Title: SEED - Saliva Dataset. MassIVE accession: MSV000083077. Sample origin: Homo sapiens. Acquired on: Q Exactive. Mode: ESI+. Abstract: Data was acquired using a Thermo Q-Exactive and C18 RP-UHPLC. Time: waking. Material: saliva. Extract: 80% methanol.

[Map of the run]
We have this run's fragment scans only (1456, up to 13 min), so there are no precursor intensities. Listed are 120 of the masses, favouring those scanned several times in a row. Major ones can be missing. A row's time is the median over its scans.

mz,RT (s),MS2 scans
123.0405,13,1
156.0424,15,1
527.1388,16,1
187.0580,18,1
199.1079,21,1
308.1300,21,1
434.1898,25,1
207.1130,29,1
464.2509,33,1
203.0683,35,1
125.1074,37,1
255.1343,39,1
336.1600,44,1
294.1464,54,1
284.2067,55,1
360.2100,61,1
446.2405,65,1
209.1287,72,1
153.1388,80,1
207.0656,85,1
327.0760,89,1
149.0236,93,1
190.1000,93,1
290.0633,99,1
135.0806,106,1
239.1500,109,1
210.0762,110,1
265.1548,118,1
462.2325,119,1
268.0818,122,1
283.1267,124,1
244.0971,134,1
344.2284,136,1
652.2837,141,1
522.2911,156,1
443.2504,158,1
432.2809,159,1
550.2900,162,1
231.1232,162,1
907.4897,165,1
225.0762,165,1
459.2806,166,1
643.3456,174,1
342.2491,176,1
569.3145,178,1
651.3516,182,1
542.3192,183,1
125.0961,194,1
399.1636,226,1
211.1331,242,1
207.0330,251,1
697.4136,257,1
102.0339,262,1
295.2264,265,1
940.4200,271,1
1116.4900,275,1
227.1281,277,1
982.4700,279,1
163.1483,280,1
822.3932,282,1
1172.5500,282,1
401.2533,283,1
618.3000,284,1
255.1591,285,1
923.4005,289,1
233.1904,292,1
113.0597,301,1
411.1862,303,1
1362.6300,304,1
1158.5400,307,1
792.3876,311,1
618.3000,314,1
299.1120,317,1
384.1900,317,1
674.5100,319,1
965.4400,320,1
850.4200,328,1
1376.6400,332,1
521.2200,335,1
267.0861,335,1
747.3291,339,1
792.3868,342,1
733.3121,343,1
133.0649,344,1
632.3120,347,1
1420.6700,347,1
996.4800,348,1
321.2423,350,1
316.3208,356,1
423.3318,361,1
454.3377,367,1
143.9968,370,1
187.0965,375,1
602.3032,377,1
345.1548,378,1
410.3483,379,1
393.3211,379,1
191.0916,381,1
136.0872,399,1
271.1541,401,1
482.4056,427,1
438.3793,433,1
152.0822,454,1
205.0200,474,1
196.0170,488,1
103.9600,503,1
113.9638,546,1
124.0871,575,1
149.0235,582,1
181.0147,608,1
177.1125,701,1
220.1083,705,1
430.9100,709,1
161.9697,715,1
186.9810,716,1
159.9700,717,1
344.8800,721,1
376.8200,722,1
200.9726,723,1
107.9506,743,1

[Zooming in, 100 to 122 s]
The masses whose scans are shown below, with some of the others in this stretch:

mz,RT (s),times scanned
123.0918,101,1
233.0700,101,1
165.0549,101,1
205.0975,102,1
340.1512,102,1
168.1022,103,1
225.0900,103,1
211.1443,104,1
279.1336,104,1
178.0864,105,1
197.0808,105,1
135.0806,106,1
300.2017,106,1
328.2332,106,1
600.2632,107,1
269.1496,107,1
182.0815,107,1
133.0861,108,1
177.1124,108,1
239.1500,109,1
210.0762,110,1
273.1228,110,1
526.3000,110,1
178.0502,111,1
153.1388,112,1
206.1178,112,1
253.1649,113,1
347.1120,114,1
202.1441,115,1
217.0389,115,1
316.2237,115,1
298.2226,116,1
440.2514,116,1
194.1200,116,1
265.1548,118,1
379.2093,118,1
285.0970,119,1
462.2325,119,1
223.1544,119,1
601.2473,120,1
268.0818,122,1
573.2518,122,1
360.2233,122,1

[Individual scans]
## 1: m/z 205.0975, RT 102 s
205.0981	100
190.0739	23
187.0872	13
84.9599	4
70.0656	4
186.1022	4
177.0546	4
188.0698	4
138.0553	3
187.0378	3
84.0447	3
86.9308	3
Ion formula C11H13N2O2+; adduct and structure open. Confidence 0.98.
Peak assignments:
205.0981 precursor
190.0739 C10H10N2O2+•
187.0872 C11H11N2O+
138.0553 C7H8NO2+
84.0447 C4H6NO+
70.0656 C4H8N+
Ranked candidates for C11H12N2O2 [M+H]+:
4-(dimethylamino)-2-methylisoindole-1,3-dione, CN1C(=O)c2cccc(N(C)C)c2C1=O 19%
something else 81%

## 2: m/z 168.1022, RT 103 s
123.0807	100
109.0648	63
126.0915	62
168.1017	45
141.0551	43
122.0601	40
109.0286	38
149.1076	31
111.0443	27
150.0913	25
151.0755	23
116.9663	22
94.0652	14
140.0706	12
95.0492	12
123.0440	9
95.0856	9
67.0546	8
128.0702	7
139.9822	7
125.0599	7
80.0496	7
Likely formula C9H13NO2 ([M+H]+, ion C9H14NO2+). Confidence 0.85.
Peak assignments:
168.1017 precursor
151.0755 C9H11O2+
150.0913 C9H12NO+
140.0706 C7H10NO2+
128.0702 C6H10NO2+
126.0915 C7H12NO+
125.0599 C7H9O2+
123.0807 C8H11O+
123.0440 C7H7O2+
122.0601 C7H8NO+
111.0443 C6H7O2+
109.0648 C7H9O+
109.0286 C6H5O2+
95.0856 C7H11+
95.0492 C6H7O+
94.0652 C6H8N+
80.0496 C5H6N+
67.0546 C5H7+
Ranked candidates for C9H13NO2 [M+H]+:
pyrithyldione, CCC1(CC)C(=O)C=CN=C1O 17%
Azaspirodecanedione, O=C1CC2(CCCC2)CC(=O)N1 3%
something else 80%

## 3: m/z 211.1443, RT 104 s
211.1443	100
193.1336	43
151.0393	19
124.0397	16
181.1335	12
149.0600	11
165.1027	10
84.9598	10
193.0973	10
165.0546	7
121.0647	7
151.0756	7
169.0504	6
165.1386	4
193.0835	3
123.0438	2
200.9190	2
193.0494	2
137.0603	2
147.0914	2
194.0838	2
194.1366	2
Ion formula C11H19N2O2+; adduct and structure open. Confidence 0.98.
Peak assignments:
211.1443 precursor
193.1336 C11H17N2O+
181.1335 C10H17N2O+
165.1386 C10H17N2+
165.1027 C9H13N2O+
151.0756 C9H11O2+
147.0914 C9H11N2+
137.0603 C8H9O2+
124.0397 C6H6NO2+
123.0438 C7H7O2+
121.0647 C8H9O+

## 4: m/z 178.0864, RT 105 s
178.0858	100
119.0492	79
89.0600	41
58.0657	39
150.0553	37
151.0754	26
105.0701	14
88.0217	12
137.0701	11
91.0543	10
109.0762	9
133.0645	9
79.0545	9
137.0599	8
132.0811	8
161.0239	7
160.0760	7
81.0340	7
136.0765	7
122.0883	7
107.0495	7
Ion formula C10H12NO2+; adduct and structure open. Confidence 1.00.
Peak assignments:
178.0858 precursor
160.0760 C10H10NO+
151.0754 C9H11O2+
150.0553 C8H8NO2+
137.0599 C8H9O2+
136.0765 C8H10NO+
133.0645 C9H9O+
132.0811 C9H10N+
119.0492 C8H7O+
107.0495 C7H7O+
105.0701 C8H9+
91.0543 C7H7+
81.0340 C5H5O+
79.0545 C6H7+
58.0657 C3H8N+

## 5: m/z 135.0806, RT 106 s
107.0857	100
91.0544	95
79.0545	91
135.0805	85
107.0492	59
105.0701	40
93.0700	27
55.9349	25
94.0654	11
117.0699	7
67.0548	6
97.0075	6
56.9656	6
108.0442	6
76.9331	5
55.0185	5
Ion formula C9H11O+; adduct and structure open. May be an in-source fragment. Confidence 1.00.
Peak assignments:
135.0805 precursor
117.0699 C9H9+
107.0857 C8H11+
107.0492 C7H7O+
105.0701 C8H9+
93.0700 C7H9+
91.0544 C7H7+
79.0545 C6H7+
67.0548 C5H7+
55.0185 C3H3O+

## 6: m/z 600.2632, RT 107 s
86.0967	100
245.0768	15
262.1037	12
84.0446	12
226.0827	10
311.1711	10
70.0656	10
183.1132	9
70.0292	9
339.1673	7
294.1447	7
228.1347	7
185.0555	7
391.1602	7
Likely formula C24H37N7O11 ([M+H]+, ion C24H38N7O11+). Confidence 0.95.
Peak assignments:
391.1602 C17H27O10+
339.1673 C15H23N4O5+
294.1447 C14H20N3O4+
262.1037 C9H16N3O6+
245.0768 C9H13N2O6+
228.1347 C10H18N3O3+
226.0827 C9H12N3O4+
185.0555 C7H9N2O4+
183.1132 C9H15N2O2+
86.0967 C5H12N+
84.0446 C4H6NO+
70.0656 C4H8N+
70.0292 C3H4NO+

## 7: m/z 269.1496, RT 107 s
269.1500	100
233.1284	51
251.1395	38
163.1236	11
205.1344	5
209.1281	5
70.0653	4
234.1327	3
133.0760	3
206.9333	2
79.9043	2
Likely formula C13H20N2O4 ([M+H]+, ion C13H21N2O4+). Confidence 0.83.
Peak assignments:
269.1500 precursor
251.1395 C13H19N2O3+
233.1284 C13H17N2O2+
209.1281 C11H17N2O2+
205.1344 C12H17N2O+
163.1236 C10H15N2+
133.0760 C8H9N2+
70.0653 C4H8N+

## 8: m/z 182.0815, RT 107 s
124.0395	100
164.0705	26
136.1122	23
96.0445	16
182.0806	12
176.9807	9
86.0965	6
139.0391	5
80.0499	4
Likely formula C9H11NO3 ([M+H]+, ion C9H12NO3+). Confidence 0.84.
Peak assignments:
182.0806 precursor
164.0705 C9H10NO2+
139.0391 C7H7O3+
124.0395 C6H6NO2+
96.0445 C5H6NO+
80.0499 C5H6N+
Ranked candidates for C9H11NO3 [M+H]+:
3-hydroxypropyl pyridine-2-carboxylate, O=C(OCCCO)c1ccccn1 41%
3-hydroxypropyl pyridine-4-carboxylate, O=C(OCCCO)c1ccncc1 9%
CC(O)COC(=O)c1ccncc1 (in silico) 5%
something else 45%

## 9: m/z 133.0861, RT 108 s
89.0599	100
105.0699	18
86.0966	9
Ion formula C6H13O3+; adduct and structure open. May be an in-source fragment. Confidence 0.98.
Peak assignments:
89.0599 C4H9O2+

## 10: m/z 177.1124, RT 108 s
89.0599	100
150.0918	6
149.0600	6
Ion formula C8H17O4+; adduct and structure open. Confidence 1.00.
Peak assignments:
89.0599 C4H9O2+

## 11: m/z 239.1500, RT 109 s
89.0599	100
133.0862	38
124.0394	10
Likely pentaethylene glycol, OCCOCCOCCOCCOCCO or a close isomer (C10H22O6, [M+H]+). Confidence 0.79.
Peak assignments:
133.0862 C6H13O3+
89.0599 C4H9O2+
Ranked candidates for C10H22O6 [M+H]+:
pentaethylene glycol, OCCOCCOCCOCCOCCO 44%
something else 56%

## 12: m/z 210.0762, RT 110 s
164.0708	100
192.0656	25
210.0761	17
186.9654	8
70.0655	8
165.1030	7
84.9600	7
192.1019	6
Likely formula C10H11NO4 ([M+H]+, ion C10H12NO4+). Confidence 0.89.
Peak assignments:
210.0761 precursor
192.0656 C10H10NO3+
164.0708 C9H10NO2+
70.0655 C4H8N+

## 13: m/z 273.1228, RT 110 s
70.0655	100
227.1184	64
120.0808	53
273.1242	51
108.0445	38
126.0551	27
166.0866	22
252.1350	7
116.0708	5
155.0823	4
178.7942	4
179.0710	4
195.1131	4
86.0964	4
Candidate ion formulas, none certain: C15H17N2O3+ 0.84. Top candidate: [M+H]+ of C15H16N2O3. Under C15H17N2O3+: assigned ions: 227.1184 C14H15N2O+, 179.0710 C10H11O3+, 166.0866 C9H12NO2+, 155.0823 C7H11N2O2+, 126.0551 C6H8NO2+, 120.0808 C8H10N+, 116.0708 C5H10NO2+, 108.0445 C6H6NO+, 86.0964 C5H12N+, 70.0655 C4H8N+. Neutral losses: CH2O2 to 227.1184.

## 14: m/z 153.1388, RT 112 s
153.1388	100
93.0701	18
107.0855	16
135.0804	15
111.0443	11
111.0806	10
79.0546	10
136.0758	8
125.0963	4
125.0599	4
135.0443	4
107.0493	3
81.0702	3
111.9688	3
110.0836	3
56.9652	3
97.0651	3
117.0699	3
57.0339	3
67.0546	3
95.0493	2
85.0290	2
Ion formula probably C9H17N2+.

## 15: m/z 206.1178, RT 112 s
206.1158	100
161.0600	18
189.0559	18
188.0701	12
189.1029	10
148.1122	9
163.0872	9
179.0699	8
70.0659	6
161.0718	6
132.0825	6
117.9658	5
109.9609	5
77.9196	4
Neutral losses: C2H7N to 161.0600. Small ions: 148.1122 C10H14N+.

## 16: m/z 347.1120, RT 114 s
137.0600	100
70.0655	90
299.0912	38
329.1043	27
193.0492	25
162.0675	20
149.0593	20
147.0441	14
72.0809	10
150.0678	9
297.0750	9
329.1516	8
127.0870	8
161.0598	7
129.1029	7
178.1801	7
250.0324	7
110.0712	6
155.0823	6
Candidate ion formulas, none certain: C12H20N4O6P+ 0.08. Small ions: 155.0823 C7H11N2O2+, 137.0600 C8H9O2+, 129.1029 C6H13N2O+, 127.0870 C6H11N2O+, 110.0712 C5H8N3+, 72.0809 C4H10N+, 70.0655 C4H8N+. Possible markers: 70.0655 (proline immonium).

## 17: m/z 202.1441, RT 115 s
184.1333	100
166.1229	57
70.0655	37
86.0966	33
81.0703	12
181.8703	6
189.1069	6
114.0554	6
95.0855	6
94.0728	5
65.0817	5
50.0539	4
Likely formula C10H19NO3 ([M+H]+, ion C10H20NO3+). Confidence 0.75.
Peak assignments:
184.1333 C10H18NO2+
166.1229 C10H16NO+
114.0554 C5H8NO2+
95.0855 C7H11+
86.0966 C5H12N+
81.0703 C6H9+
70.0655 C4H8N+

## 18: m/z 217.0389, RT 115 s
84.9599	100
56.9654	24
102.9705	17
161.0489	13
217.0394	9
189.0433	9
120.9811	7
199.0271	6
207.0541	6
Reads as calcium adduct ion (CaC7H13O5+). Confidence 0.66.

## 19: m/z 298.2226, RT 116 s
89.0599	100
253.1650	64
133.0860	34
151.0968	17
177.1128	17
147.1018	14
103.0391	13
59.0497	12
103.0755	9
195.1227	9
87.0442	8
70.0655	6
Ion formula probably C13H32NO6+. Confidence 0.61.
Peak assignments:
253.1650 C11H25O6+
195.1227 C8H19O5+
151.0968 C6H15O4+
147.1018 C7H15O3+
133.0860 C6H13O3+
103.0755 C5H11O2+
103.0391 C4H7O3+
89.0599 C4H9O2+
87.0442 C4H7O2+
59.0497 C3H7O+

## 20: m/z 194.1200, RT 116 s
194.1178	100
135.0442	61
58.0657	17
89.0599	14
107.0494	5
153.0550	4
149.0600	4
Likely formula C11H15NO2 ([M+H]+, ion C11H16NO2+). Confidence 0.81.
Peak assignments:
194.1178 precursor
149.0600 C9H9O2+
135.0442 C8H7O2+
107.0494 C7H7O+
58.0657 C3H8N+
Ranked candidates for C11H15NO2 [M+H]+:
Butyl 4-aminobenzoate, CCCCOC(=O)c1ccc(N)cc1 20%
pentyl pyridine-4-carboxylate, CCCCCOC(=O)c1ccncc1 4%
something else 76%

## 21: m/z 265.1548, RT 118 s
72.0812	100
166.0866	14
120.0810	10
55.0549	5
Likely Valylphenylalanine, CC(C)C(N)C(=O)NC(Cc1ccccc1)C(=O)O or a close isomer (C14H20N2O3, [M+H]+). Confidence 0.77.
Peak assignments:
166.0866 C9H12NO2+
120.0810 C8H10N+
72.0812 C4H10N+
55.0549 C4H7+

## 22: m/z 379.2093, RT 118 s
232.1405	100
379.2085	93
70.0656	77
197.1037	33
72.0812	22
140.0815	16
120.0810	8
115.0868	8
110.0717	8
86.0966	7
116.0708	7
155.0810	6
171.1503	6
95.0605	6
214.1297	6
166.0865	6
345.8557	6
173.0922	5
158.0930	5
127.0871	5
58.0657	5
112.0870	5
Tentatively Gly-Arg-Phe, NCC(=O)NC(CCCN=C(N)N)C(=O)NC(Cc1ccccc1)C(=O)O or a related isomer (C17H26N6O4, [M+H]+). Confidence 0.62.
Peak assignments:
379.2085 precursor
232.1405 C8H18N5O3+
214.1297 C8H16N5O2+
197.1037 C8H13N4O2+
173.0922 C7H13N2O3+
171.1503 C9H19N2O+
166.0865 C9H12NO2+
158.0930 C6H12N3O2+
155.0810 C7H11N2O2+
140.0815 C6H10N3O+
127.0871 C6H11N2O+
120.0810 C8H10N+
116.0708 C5H10NO2+
115.0868 C5H11N2O+
112.0870 C5H10N3+
110.0717 C5H8N3+
95.0605 C5H7N2+
86.0966 C5H12N+
72.0812 C4H10N+
70.0656 C4H8N+
58.0657 C3H8N+

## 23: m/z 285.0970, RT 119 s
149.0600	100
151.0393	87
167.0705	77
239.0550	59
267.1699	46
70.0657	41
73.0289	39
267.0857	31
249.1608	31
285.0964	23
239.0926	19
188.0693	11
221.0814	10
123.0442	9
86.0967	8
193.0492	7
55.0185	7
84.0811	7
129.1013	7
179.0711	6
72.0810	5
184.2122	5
Neutral losses: H2O to 267.0857, CH2O2 to 239.0926, C2H6O to 239.0550. Small ions: 123.0442 C7H7O2+, 84.0811 C5H10N+, 73.0289 C3H5O2+, 72.0810 C4H10N+, 70.0657 C4H8N+, 55.0185 C3H3O+. Possible markers: 70.0657 (proline immonium).

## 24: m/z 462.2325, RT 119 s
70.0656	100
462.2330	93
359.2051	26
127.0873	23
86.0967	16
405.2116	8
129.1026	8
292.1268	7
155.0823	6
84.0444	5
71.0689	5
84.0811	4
Likely formula C20H33N5O6 ([M+Na]+, ion C20H33N5NaO6+). Another ion of the same compound would help confirm this. Confidence 0.92.
Peak assignments:
462.2330 precursor
405.2116 C18H30N4NaO5+
359.2051 C17H28N4NaO3+
292.1268 C12H19N3NaO4+
155.0823 C7H11N2O2+
129.1026 C6H13N2O+
127.0873 C6H11N2O+
86.0967 C5H12N+
84.0811 C5H10N+
84.0444 C4H6NO+
70.0656 C4H8N+

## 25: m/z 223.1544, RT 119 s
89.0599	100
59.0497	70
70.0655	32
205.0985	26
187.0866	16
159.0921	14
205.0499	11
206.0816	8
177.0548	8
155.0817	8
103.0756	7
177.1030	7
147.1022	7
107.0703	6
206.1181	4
Small ions: 147.1022 C7H15O3+, 107.0703 C4H11O3+, 103.0756 C5H11O2+, 89.0599 C4H9O2+, 70.0655 C4H8N+, 59.0497 C3H7O+. Possible markers: 89.0599 (polyethylene glycol unit), 70.0655 (proline immonium).

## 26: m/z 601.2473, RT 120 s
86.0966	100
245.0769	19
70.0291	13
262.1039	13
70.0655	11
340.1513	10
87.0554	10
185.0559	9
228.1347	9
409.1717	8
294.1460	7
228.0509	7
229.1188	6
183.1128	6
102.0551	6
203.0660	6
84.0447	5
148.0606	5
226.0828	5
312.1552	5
Likely formula C24H36N6O12 ([M+H]+, ion C24H37N6O12+). Confidence 0.88.
Peak assignments:
340.1513 C15H22N3O6+
312.1552 C14H22N3O5+
294.1460 C14H20N3O4+
262.1039 C9H16N3O6+
245.0769 C9H13N2O6+
229.1188 C10H17N2O4+
228.1347 C10H18N3O3+
228.0509 C9H10NO6+
226.0828 C9H12N3O4+
203.0660 C7H11N2O5+
185.0559 C7H9N2O4+
183.1128 C9H15N2O2+
148.0606 C5H10NO4+
102.0551 C4H8NO2+
87.0554 C3H7N2O+
86.0966 C5H12N+
84.0447 C4H6NO+
70.0655 C4H8N+
70.0291 C3H4NO+
Ranked candidates for C24H36N6O12 [M+H]+:
CC(C)CC(NC(=O)C(CC(=O)O)NC(=O)C1CCC(=O)N1)C(=O)NC(CC(N)=O)C(=O)NC(CCC(=O)O)C(=O)O (in silico) 16%
something else 84%

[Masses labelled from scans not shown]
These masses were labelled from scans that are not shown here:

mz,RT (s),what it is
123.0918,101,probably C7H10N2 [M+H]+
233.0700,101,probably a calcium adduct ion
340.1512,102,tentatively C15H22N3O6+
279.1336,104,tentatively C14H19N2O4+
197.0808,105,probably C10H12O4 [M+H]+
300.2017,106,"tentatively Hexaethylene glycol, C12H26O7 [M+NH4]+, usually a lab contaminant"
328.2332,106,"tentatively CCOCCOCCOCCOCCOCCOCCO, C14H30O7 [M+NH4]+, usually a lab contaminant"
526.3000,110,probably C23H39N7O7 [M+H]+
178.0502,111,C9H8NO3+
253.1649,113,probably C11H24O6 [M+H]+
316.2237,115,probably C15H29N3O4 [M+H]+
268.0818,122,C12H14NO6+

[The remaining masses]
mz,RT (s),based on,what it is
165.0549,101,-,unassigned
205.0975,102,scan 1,C11H13N2O2+
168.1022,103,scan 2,probably C9H13NO2 [M+H]+
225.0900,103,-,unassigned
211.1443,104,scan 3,C11H19N2O2+
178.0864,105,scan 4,C10H12NO2+
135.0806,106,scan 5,C9H11O+
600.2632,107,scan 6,probably C24H37N7O11 [M+H]+
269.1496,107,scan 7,probably C13H20N2O4 [M+H]+
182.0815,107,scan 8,probably C9H11NO3 [M+H]+
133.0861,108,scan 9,C6H13O3+
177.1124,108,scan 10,C8H17O4+
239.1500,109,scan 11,"likely pentaethylene glycol or an isomer, C10H22O6 [M+H]+, usually a lab contaminant"
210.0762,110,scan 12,probably C10H11NO4 [M+H]+
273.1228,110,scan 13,unassigned
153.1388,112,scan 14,tentatively C9H17N2+
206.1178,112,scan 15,unassigned
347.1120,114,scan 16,unassigned
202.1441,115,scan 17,probably C10H19NO3 [M+H]+
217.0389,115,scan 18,probably a calcium adduct ion
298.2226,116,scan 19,tentatively C13H32NO6+
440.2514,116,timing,probably [M+H]+ of the molecule that gives 462.2325 (C20H33N5O6)
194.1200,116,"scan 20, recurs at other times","probably C11H15NO2 [M+H]+ (perhaps background, or a peak's tail)"
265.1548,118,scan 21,"likely Valylphenylalanine or an isomer, C14H20N2O3 [M+H]+"
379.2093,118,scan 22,"tentatively Gly-Arg-Phe or an isomer, C17H26N6O4 [M+H]+"
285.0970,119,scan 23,unassigned
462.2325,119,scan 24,probably C20H33N5O6 [M+Na]+
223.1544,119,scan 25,unassigned
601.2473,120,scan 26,probably C24H36N6O12 [M+H]+
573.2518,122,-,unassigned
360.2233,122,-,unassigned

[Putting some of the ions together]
- At 119 s, 2 masses probably come from one molecule, C20H33N5O6: 462.2325 [M+Na]+ and 440.2514 [M+H]+.